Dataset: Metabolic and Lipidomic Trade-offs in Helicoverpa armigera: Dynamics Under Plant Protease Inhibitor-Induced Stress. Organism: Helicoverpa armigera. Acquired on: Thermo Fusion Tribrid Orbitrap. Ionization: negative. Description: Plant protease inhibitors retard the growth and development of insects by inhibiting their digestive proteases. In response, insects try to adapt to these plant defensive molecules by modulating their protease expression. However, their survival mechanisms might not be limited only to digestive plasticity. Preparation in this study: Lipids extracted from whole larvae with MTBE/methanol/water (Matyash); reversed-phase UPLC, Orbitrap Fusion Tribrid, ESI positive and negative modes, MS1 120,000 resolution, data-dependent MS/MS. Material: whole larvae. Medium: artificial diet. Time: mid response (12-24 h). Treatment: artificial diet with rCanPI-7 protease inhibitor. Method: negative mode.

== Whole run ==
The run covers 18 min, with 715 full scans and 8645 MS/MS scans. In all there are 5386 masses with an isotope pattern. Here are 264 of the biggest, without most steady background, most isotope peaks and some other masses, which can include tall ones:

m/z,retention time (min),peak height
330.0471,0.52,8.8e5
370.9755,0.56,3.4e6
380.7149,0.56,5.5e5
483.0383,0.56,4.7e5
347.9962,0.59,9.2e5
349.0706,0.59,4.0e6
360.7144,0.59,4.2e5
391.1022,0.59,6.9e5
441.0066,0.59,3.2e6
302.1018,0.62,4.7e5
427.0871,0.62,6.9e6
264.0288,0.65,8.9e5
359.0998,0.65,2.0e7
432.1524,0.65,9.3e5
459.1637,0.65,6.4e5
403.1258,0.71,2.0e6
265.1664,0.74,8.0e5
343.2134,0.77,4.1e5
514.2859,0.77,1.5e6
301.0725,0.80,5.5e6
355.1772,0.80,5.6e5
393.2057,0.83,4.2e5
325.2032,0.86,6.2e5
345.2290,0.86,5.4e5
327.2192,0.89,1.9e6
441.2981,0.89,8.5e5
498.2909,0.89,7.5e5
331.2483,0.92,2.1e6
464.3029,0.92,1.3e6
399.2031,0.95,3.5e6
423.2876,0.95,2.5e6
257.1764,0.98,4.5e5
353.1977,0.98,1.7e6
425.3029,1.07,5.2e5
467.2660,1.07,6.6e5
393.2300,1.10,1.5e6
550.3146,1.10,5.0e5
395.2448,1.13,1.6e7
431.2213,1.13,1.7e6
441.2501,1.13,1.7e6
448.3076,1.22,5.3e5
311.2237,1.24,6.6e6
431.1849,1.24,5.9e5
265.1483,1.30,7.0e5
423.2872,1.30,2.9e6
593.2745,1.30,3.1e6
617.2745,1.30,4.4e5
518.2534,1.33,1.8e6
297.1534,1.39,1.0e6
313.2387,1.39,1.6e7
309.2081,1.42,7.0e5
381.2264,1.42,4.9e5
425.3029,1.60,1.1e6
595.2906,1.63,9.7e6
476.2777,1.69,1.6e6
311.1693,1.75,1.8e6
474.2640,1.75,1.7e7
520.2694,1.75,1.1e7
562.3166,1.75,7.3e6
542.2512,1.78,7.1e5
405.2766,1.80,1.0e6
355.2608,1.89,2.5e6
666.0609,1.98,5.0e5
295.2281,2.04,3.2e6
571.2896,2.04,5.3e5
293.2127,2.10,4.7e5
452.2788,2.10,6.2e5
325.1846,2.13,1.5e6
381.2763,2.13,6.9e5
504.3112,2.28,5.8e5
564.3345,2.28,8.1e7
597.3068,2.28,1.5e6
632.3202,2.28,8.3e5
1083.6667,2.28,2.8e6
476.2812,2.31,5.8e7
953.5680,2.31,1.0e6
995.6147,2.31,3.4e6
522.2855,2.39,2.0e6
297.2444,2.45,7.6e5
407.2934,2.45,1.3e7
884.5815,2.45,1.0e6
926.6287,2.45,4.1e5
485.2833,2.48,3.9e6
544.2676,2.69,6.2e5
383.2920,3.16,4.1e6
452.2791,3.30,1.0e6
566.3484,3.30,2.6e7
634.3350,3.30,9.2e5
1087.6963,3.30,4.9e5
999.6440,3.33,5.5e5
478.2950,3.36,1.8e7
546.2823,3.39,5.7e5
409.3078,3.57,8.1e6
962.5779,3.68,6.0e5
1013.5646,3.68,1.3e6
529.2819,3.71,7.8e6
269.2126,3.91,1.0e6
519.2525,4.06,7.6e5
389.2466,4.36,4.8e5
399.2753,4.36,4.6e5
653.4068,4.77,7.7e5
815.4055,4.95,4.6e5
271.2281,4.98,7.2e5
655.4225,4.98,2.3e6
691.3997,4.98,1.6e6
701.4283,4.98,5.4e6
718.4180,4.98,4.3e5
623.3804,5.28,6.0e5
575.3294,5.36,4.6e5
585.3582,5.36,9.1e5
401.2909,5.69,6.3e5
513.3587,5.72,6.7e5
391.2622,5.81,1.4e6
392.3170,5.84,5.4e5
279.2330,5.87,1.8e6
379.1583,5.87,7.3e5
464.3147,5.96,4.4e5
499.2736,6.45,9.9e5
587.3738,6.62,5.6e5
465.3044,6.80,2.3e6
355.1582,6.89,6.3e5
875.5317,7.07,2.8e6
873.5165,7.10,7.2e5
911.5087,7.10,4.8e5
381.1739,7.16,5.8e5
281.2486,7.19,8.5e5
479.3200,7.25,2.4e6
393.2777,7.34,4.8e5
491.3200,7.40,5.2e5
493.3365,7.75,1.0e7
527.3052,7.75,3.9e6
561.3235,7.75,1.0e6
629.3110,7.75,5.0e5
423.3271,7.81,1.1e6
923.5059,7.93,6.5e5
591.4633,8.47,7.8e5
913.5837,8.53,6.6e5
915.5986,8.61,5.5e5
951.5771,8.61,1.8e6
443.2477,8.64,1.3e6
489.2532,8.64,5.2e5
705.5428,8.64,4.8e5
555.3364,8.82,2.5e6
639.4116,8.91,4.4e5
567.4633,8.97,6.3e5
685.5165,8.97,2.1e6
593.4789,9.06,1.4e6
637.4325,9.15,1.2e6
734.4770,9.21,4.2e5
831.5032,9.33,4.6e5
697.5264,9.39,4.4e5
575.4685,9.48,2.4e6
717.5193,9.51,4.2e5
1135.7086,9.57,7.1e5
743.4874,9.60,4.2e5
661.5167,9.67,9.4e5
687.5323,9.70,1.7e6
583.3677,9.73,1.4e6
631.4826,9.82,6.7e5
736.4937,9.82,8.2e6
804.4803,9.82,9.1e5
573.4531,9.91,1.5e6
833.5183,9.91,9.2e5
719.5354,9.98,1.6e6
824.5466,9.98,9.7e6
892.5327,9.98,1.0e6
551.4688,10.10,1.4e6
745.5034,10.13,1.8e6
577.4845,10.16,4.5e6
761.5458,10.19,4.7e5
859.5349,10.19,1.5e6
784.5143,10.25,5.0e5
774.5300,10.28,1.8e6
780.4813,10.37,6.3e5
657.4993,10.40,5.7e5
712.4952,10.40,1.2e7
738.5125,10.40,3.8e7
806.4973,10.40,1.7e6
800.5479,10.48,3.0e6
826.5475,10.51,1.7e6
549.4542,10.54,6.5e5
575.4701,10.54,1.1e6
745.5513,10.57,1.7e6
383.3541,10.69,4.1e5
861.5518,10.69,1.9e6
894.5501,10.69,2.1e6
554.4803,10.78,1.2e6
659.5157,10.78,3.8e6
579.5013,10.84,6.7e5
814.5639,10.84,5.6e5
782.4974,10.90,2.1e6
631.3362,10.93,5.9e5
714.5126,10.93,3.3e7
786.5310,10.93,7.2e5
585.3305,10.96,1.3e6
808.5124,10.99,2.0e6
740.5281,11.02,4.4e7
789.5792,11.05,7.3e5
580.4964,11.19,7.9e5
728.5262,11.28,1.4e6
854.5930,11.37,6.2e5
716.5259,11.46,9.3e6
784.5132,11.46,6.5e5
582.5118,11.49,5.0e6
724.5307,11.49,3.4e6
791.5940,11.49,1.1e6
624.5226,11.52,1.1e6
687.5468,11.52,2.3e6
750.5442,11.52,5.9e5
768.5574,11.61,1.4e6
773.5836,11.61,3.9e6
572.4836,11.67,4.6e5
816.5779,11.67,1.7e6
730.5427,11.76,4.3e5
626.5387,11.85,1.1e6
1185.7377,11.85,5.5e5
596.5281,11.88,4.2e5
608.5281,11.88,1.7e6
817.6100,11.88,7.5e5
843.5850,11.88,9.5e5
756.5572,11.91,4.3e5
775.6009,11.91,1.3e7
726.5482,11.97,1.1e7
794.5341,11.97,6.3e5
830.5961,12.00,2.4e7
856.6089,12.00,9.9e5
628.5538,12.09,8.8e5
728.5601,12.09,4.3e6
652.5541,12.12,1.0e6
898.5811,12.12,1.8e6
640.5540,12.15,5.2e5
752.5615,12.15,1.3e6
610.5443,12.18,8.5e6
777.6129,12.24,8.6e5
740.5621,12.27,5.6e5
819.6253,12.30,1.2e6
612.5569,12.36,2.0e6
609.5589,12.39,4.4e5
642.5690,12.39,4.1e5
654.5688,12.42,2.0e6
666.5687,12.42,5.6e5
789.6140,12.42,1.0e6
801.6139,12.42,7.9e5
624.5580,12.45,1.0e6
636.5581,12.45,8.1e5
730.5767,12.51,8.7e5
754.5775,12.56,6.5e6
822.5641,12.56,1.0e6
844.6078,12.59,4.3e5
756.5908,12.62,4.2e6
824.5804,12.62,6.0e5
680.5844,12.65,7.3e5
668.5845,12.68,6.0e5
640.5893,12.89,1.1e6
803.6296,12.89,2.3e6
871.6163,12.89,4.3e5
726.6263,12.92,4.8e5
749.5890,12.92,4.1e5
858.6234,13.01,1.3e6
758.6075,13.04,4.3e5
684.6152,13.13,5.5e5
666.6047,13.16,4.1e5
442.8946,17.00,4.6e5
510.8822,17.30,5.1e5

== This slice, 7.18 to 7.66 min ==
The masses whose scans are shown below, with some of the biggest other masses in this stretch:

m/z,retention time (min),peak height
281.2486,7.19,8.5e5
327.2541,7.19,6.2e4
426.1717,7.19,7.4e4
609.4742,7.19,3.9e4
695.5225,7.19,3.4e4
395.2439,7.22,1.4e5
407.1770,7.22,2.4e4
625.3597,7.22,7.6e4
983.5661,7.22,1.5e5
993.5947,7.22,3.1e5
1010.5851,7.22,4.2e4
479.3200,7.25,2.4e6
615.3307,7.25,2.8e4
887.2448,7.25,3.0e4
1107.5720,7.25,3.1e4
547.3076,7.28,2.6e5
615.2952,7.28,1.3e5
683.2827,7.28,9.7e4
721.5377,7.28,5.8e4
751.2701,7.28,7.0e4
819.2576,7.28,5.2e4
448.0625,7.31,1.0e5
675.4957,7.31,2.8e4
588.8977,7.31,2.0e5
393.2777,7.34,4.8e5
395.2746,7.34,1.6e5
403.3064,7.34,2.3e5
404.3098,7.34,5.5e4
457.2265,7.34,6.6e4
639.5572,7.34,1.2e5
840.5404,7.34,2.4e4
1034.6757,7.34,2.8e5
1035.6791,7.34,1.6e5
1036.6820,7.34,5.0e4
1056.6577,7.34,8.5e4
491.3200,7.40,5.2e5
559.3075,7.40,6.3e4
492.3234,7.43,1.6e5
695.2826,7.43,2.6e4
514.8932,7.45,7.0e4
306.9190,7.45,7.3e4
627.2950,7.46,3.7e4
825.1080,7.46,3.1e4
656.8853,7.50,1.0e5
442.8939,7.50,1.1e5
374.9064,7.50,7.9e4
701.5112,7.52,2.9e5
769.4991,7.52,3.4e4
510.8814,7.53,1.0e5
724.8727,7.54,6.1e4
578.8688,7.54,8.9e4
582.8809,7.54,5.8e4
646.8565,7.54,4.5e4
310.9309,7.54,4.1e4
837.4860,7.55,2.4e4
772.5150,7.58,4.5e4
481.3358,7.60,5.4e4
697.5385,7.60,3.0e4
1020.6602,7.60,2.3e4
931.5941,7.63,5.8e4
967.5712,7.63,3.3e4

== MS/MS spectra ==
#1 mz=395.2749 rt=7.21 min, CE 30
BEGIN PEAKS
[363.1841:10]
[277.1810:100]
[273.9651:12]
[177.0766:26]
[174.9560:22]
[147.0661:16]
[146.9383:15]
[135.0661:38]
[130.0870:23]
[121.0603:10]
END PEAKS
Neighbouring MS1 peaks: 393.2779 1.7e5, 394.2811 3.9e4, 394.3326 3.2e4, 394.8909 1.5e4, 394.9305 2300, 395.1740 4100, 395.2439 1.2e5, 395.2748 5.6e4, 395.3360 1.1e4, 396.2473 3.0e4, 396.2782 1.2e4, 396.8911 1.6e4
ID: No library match. Ranked ion formulas (unconfirmed): C18H39N2O7- 0.28. The spectrum may be mixed.

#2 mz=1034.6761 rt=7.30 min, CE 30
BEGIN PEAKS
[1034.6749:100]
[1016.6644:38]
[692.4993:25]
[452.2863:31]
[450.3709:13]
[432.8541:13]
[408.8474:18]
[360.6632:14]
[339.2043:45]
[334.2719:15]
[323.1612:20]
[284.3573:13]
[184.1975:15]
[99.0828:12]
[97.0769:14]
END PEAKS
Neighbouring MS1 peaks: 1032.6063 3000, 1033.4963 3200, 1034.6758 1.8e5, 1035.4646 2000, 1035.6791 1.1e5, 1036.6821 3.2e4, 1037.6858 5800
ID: Likely formula C53H93N7O13 ([M-H]-, ion C53H92N7O13-). Confidence 1.00. Likely class: Peptidomimetics.
Assigned peaks: 97.0769 C5H9N2- | 450.3709 C26H48N3O3- | 1016.6644 C53H90N7O12- (loss of H2O) | 1034.6749 C53H92N7O13- (precursor)
Chance of each structure for C53H93N7O13 [M-H]-: Surfactin C, CC(C)CCCCCCCCCC1CC(O)=NC(CCC(=O)O)C(O)=NC(CC(C)C)C(O)=NC(CC(C)C)C(O)=NC(C(C)C)C(O)=NC(CC(=O)O)C(O)=NC(CC(C)C)C(O)=NC(CC(C)C)C(=O)O1, p=18% | CCC(C)CCCCCCCCC1CC(O)=NC(CCC(=O)O)C(O)=NC(CC(C)C)C(O)=NC(CC(C)C)C(O)=NC(C(C)C)C(O)=NC(CC(=O)O)C(O)=NC(CC(C)C)C(O)=NC(CC(C)C)C(=O)O1, p=4% | [Ile7]-surfactin, CCC(C)C1NC(=O)C(CC(C)C)NC(=O)C(CC(=O)O)NC(=O)C(C(C)C)NC(=O)C(CC(C)C)NC(=O)C(CC(C)C)NC(=O)C(CCC(=O)O)NC(=O)CC(CCCCCCCCCC(C)C)OC1=O, p=4% | Anteiso-C15 Ile2,7 surfactin, CCC(C)CCCCCCCCC1CC(=O)NC(CCC(=O)O)C(=O)NC(C(C)CC)C(=O)NC(CC(C)C)C(=O)NC(C(C)C)C(=O)NC(CC(=O)O)C(=O)NC(CC(C)C)C(=O)NC(C(C)CC)C(=O)O1, p=3% | CCCCCCCCCCCCCCC1CC(O)=NC(CCC(=O)O)C(O)=NC(CC(C)C)C(O)=NC(CC(C)C)C(O)=NC(C)C(O)=NC(CC(=O)O)C(O)=NC(CC(C)C)C(O)=NC(CC(C)C)C(=O)O1, p=3% | not listed, p=68%

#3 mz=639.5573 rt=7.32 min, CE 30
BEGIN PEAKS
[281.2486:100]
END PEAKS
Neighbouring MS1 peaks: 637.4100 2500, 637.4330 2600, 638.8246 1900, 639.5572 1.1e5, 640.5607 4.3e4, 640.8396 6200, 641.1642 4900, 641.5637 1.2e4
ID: Tentative composition C39H75O6-.
Assigned peaks: 281.2486 C18H33O2-

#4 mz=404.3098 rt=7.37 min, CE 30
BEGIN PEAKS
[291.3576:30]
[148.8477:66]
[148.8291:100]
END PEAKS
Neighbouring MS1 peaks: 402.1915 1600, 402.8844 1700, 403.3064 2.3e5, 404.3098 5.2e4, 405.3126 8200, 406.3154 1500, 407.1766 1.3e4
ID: Tentative composition C22H43O6-. What was isolated is the M+1 isotope of that ion.

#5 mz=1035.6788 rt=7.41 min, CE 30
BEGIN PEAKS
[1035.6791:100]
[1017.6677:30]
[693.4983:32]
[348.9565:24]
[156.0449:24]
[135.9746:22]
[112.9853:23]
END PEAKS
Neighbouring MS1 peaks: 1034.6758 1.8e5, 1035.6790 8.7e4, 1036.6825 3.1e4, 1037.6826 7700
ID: Ion formula C53H92N7O13-; adduct and structure open. What was isolated is the M+1 isotope of that ion.

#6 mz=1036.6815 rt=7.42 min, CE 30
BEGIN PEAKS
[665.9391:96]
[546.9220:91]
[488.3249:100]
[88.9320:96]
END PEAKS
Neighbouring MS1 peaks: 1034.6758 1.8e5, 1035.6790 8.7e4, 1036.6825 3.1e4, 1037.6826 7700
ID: Tentative composition C53H92N7O13-. What was isolated is the M+2 isotope of that ion.

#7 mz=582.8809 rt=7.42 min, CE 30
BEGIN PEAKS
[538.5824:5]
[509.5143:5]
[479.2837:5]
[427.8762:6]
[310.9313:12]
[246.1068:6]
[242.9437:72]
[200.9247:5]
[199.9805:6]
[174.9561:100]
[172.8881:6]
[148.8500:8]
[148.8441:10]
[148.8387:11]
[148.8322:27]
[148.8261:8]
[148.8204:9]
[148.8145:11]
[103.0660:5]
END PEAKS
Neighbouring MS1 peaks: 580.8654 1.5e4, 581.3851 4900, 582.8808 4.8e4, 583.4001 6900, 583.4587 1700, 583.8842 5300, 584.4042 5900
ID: Reads as inorganic or metal-containing ion. Confidence 0.80.

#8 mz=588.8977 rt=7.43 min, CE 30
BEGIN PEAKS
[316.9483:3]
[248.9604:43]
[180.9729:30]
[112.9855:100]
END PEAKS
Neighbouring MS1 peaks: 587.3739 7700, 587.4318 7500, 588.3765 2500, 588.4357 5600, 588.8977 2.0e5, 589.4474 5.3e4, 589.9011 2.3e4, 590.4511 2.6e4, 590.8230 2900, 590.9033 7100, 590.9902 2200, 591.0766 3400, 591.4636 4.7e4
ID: Reads as inorganic or metal-containing ion. Confidence 0.80.

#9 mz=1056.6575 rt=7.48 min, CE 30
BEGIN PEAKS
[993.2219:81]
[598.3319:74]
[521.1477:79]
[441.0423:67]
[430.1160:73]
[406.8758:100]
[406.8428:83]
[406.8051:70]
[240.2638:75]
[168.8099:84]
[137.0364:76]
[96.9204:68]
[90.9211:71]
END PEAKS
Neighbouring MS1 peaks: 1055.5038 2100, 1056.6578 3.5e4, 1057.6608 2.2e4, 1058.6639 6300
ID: Appears at about the same time as scan 2, and together they fit one molecule, C53H93N7O13, as [M-H]- there and [M+Na-2H]- here. So this ion is probably C53H91N7NaO13-.

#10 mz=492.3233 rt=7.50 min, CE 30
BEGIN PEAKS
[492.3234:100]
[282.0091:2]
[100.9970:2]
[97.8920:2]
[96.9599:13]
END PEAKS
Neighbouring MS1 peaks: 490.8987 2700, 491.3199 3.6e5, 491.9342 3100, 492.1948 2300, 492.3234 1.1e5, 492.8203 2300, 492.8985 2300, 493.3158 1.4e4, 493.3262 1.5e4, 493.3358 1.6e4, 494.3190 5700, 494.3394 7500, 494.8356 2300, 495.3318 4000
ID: [M-H]- of C29H48O4S; probably CCC(C=CC(C)C1CCC2C3CC=C4CC(OS(=O)(=O)O)CCC4(C)C3CCC12C)C(C)C or a near isomer. What was isolated is the M+1 isotope of that ion. Confidence 0.76.

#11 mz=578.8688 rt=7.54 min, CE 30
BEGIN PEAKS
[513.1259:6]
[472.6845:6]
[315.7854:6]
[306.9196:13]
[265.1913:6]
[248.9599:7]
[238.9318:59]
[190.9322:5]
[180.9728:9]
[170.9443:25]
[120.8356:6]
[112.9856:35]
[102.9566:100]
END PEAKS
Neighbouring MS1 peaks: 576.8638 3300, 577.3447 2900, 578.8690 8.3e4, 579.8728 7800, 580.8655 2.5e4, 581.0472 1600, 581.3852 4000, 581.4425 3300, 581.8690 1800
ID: Reads as inorganic or metal-containing ion. Confidence 0.80.

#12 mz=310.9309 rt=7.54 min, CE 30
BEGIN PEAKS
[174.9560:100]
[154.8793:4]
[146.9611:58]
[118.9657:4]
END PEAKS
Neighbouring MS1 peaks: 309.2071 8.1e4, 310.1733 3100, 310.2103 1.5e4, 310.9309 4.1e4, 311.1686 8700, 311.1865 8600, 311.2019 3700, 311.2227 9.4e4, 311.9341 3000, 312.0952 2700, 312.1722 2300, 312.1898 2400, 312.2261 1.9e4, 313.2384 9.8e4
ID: Reads as inorganic or metal-containing ion. Confidence 0.80. The spectrum may be mixed.

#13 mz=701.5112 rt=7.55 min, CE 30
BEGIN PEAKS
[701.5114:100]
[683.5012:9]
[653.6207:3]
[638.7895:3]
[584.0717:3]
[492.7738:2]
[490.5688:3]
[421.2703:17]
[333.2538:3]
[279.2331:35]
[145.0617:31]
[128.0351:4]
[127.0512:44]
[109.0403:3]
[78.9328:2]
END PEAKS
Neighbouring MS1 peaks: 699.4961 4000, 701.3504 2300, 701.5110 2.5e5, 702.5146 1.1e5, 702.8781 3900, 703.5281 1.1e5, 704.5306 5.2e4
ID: Tentative composition C41H69N2O7-. Confidence 0.66.
Assigned peaks: 109.0403 C5H5N2O- | 127.0512 C5H7N2O2- | 128.0351 C5H6NO3- | 145.0617 C5H9N2O3- | 279.2331 C18H31O2- | 333.2538 C20H33N2O2- | 421.2703 C23H37N2O5- | 683.5012 C41H67N2O6- (loss of H2O) | 701.5114 C41H69N2O7- (precursor)

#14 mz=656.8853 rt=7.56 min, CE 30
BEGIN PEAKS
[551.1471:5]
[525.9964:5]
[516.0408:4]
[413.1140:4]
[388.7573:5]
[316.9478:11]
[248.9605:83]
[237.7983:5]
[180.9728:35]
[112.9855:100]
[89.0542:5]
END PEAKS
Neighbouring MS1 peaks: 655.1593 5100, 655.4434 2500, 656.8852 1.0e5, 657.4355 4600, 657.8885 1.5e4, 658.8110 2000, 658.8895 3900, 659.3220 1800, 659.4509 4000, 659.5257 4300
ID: Reads as inorganic or metal-containing ion. Confidence 0.80.

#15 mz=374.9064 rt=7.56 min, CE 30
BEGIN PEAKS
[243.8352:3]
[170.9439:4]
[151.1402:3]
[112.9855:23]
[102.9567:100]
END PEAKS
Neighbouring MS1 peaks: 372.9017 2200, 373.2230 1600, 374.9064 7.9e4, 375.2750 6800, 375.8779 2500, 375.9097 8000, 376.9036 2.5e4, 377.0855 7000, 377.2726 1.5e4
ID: Reads as salt cluster ion (C5H5O10ClNa5-). Confidence 0.97.

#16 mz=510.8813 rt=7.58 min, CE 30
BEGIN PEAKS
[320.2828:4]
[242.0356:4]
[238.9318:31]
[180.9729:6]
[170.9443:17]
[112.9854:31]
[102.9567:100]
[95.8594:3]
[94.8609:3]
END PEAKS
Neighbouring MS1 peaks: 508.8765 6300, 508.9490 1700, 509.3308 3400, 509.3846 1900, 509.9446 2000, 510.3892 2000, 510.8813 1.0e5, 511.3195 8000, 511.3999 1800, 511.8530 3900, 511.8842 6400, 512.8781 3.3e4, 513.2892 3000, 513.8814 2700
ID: Reads as inorganic or metal-containing ion. Confidence 0.80.

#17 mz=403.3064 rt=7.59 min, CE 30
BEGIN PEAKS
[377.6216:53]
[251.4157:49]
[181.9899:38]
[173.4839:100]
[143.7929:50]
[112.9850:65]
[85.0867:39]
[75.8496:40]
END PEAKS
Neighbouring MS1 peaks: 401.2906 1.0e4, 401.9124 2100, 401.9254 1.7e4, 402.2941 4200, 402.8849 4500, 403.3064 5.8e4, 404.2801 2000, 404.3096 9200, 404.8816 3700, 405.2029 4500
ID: Tentative composition C22H43O6-. Some main peaks are unassigned, so the spectrum may be mixed.

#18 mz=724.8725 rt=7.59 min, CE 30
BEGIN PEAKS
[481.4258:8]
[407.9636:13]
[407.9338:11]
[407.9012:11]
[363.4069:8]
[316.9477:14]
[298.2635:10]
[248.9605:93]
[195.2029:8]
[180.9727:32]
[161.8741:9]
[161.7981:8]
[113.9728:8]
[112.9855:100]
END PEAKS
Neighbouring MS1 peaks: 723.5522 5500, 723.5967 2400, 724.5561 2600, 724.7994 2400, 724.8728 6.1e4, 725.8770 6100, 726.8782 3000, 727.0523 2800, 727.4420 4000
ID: Reads as salt cluster ion (C11H7O18F6Na8-). Confidence 0.87.

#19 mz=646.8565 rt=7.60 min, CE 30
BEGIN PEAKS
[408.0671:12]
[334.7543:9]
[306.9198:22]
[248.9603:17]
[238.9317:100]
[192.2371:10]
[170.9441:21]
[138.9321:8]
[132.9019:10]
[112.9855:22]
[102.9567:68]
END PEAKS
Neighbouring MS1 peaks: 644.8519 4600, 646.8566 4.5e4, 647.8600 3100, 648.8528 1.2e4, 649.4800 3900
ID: Reads as inorganic or metal-containing ion. Confidence 0.80.

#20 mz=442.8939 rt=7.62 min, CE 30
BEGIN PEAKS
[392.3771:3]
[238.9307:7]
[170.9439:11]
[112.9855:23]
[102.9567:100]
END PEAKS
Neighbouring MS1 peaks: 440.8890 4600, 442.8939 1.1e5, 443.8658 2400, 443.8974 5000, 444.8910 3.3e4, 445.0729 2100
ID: Reads as inorganic or metal-containing ion. Confidence 0.80.

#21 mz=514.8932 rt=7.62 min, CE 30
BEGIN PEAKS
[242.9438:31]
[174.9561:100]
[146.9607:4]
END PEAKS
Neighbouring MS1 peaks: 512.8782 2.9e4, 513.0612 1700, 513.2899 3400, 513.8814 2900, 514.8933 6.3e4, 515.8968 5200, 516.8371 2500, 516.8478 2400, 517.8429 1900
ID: Reads as inorganic or metal-containing ion. A better scan would help confirm this. Confidence 0.78.

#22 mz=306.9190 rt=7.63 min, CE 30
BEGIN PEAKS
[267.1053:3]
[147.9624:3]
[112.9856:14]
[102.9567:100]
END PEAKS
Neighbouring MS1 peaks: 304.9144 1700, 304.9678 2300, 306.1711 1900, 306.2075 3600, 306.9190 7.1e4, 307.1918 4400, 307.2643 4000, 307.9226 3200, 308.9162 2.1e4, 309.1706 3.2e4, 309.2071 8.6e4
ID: Reads as inorganic or metal-containing ion. Confidence 0.65.

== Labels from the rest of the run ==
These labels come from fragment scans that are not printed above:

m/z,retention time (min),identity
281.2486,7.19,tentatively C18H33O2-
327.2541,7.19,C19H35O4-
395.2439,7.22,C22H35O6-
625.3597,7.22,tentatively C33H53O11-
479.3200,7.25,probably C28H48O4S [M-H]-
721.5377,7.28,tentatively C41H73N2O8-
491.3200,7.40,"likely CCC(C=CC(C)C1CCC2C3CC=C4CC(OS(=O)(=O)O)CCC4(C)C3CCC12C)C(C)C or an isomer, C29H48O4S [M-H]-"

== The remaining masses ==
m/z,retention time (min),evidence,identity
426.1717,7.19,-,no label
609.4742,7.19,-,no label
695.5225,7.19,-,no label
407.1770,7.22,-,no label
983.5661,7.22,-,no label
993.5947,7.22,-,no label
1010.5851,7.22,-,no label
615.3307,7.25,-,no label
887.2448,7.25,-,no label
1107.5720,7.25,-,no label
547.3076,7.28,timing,probably [M-H+HCOONa]- of the molecule that gives 479.3200 (C28H48O4S)
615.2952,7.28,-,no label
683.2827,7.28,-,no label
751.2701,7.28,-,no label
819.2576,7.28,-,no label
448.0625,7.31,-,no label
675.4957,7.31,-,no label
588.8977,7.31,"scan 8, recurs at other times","probably an inorganic or metal-containing ion (perhaps background, or a peak's tail)"
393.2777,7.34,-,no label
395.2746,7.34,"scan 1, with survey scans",probably an isotope peak of 393.2777
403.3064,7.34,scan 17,tentatively C22H43O6- (the spectrum may be mixed)
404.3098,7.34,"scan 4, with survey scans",probably an isotope peak of 403.3064
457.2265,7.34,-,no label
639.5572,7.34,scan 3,tentatively C39H75O6-
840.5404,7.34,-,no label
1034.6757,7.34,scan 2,probably C53H93N7O13 [M-H]-
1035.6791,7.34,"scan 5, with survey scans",probably an isotope peak of 1034.6757
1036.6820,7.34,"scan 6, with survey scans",probably an isotope peak of 1034.6757
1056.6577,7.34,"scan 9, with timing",probably [M+Na-2H]- of the molecule that gives 1034.6757 (C53H93N7O13)
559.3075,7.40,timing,probably [M-H+HCOONa]- of the molecule that gives 491.3200 (C29H48O4S)
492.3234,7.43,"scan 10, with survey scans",probably an isotope peak of 491.3200
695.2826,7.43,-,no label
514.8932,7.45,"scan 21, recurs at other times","probably an inorganic or metal-containing ion (perhaps background, or a peak's tail)"
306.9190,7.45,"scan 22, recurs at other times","probably an inorganic or metal-containing ion (perhaps background, or a peak's tail)"
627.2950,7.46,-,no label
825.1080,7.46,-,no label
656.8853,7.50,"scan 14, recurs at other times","probably an inorganic or metal-containing ion (perhaps background, or a peak's tail)"
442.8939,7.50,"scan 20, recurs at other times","probably an inorganic or metal-containing ion (perhaps background, or a peak's tail)"
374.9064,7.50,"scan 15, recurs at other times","probably a salt cluster ion (perhaps background, or a peak's tail)"
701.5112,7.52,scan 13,tentatively C41H69N2O7-
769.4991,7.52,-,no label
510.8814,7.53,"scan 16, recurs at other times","probably an inorganic or metal-containing ion (perhaps background, or a peak's tail)"
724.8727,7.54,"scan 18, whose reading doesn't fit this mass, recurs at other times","no label (perhaps background, or a peak's tail)"
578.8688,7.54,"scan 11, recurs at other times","probably an inorganic or metal-containing ion (perhaps background, or a peak's tail)"
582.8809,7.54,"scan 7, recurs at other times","probably an inorganic or metal-containing ion (perhaps background, or a peak's tail)"
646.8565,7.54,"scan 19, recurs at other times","probably an inorganic or metal-containing ion (perhaps background, or a peak's tail)"
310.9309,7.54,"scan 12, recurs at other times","probably an inorganic or metal-containing ion (perhaps background, or a peak's tail)"
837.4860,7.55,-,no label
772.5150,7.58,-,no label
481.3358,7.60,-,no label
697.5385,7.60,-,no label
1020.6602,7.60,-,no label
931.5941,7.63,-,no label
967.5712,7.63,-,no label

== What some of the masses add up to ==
- At 7.25 min, 2 masses probably come from one molecule, C28H48O4S: 479.3200 [M-H]- and 547.3076 [M-H+HCOONa]-.
- At 7.34 min, 2 masses probably come from one molecule, C53H93N7O13: 1034.6757 [M-H]- and 1056.6577 [M+Na-2H]-.
- At 7.40 min, 2 masses probably come from one molecule, likely CCC(C=CC(C)C1CCC2C3CC=C4CC(OS(=O)(=O)O)CCC4(C)C3CCC12C)C(C)C or an isomer (C29H48O4S): 491.3200 [M-H]- and 559.3075 [M-H+HCOONa]-.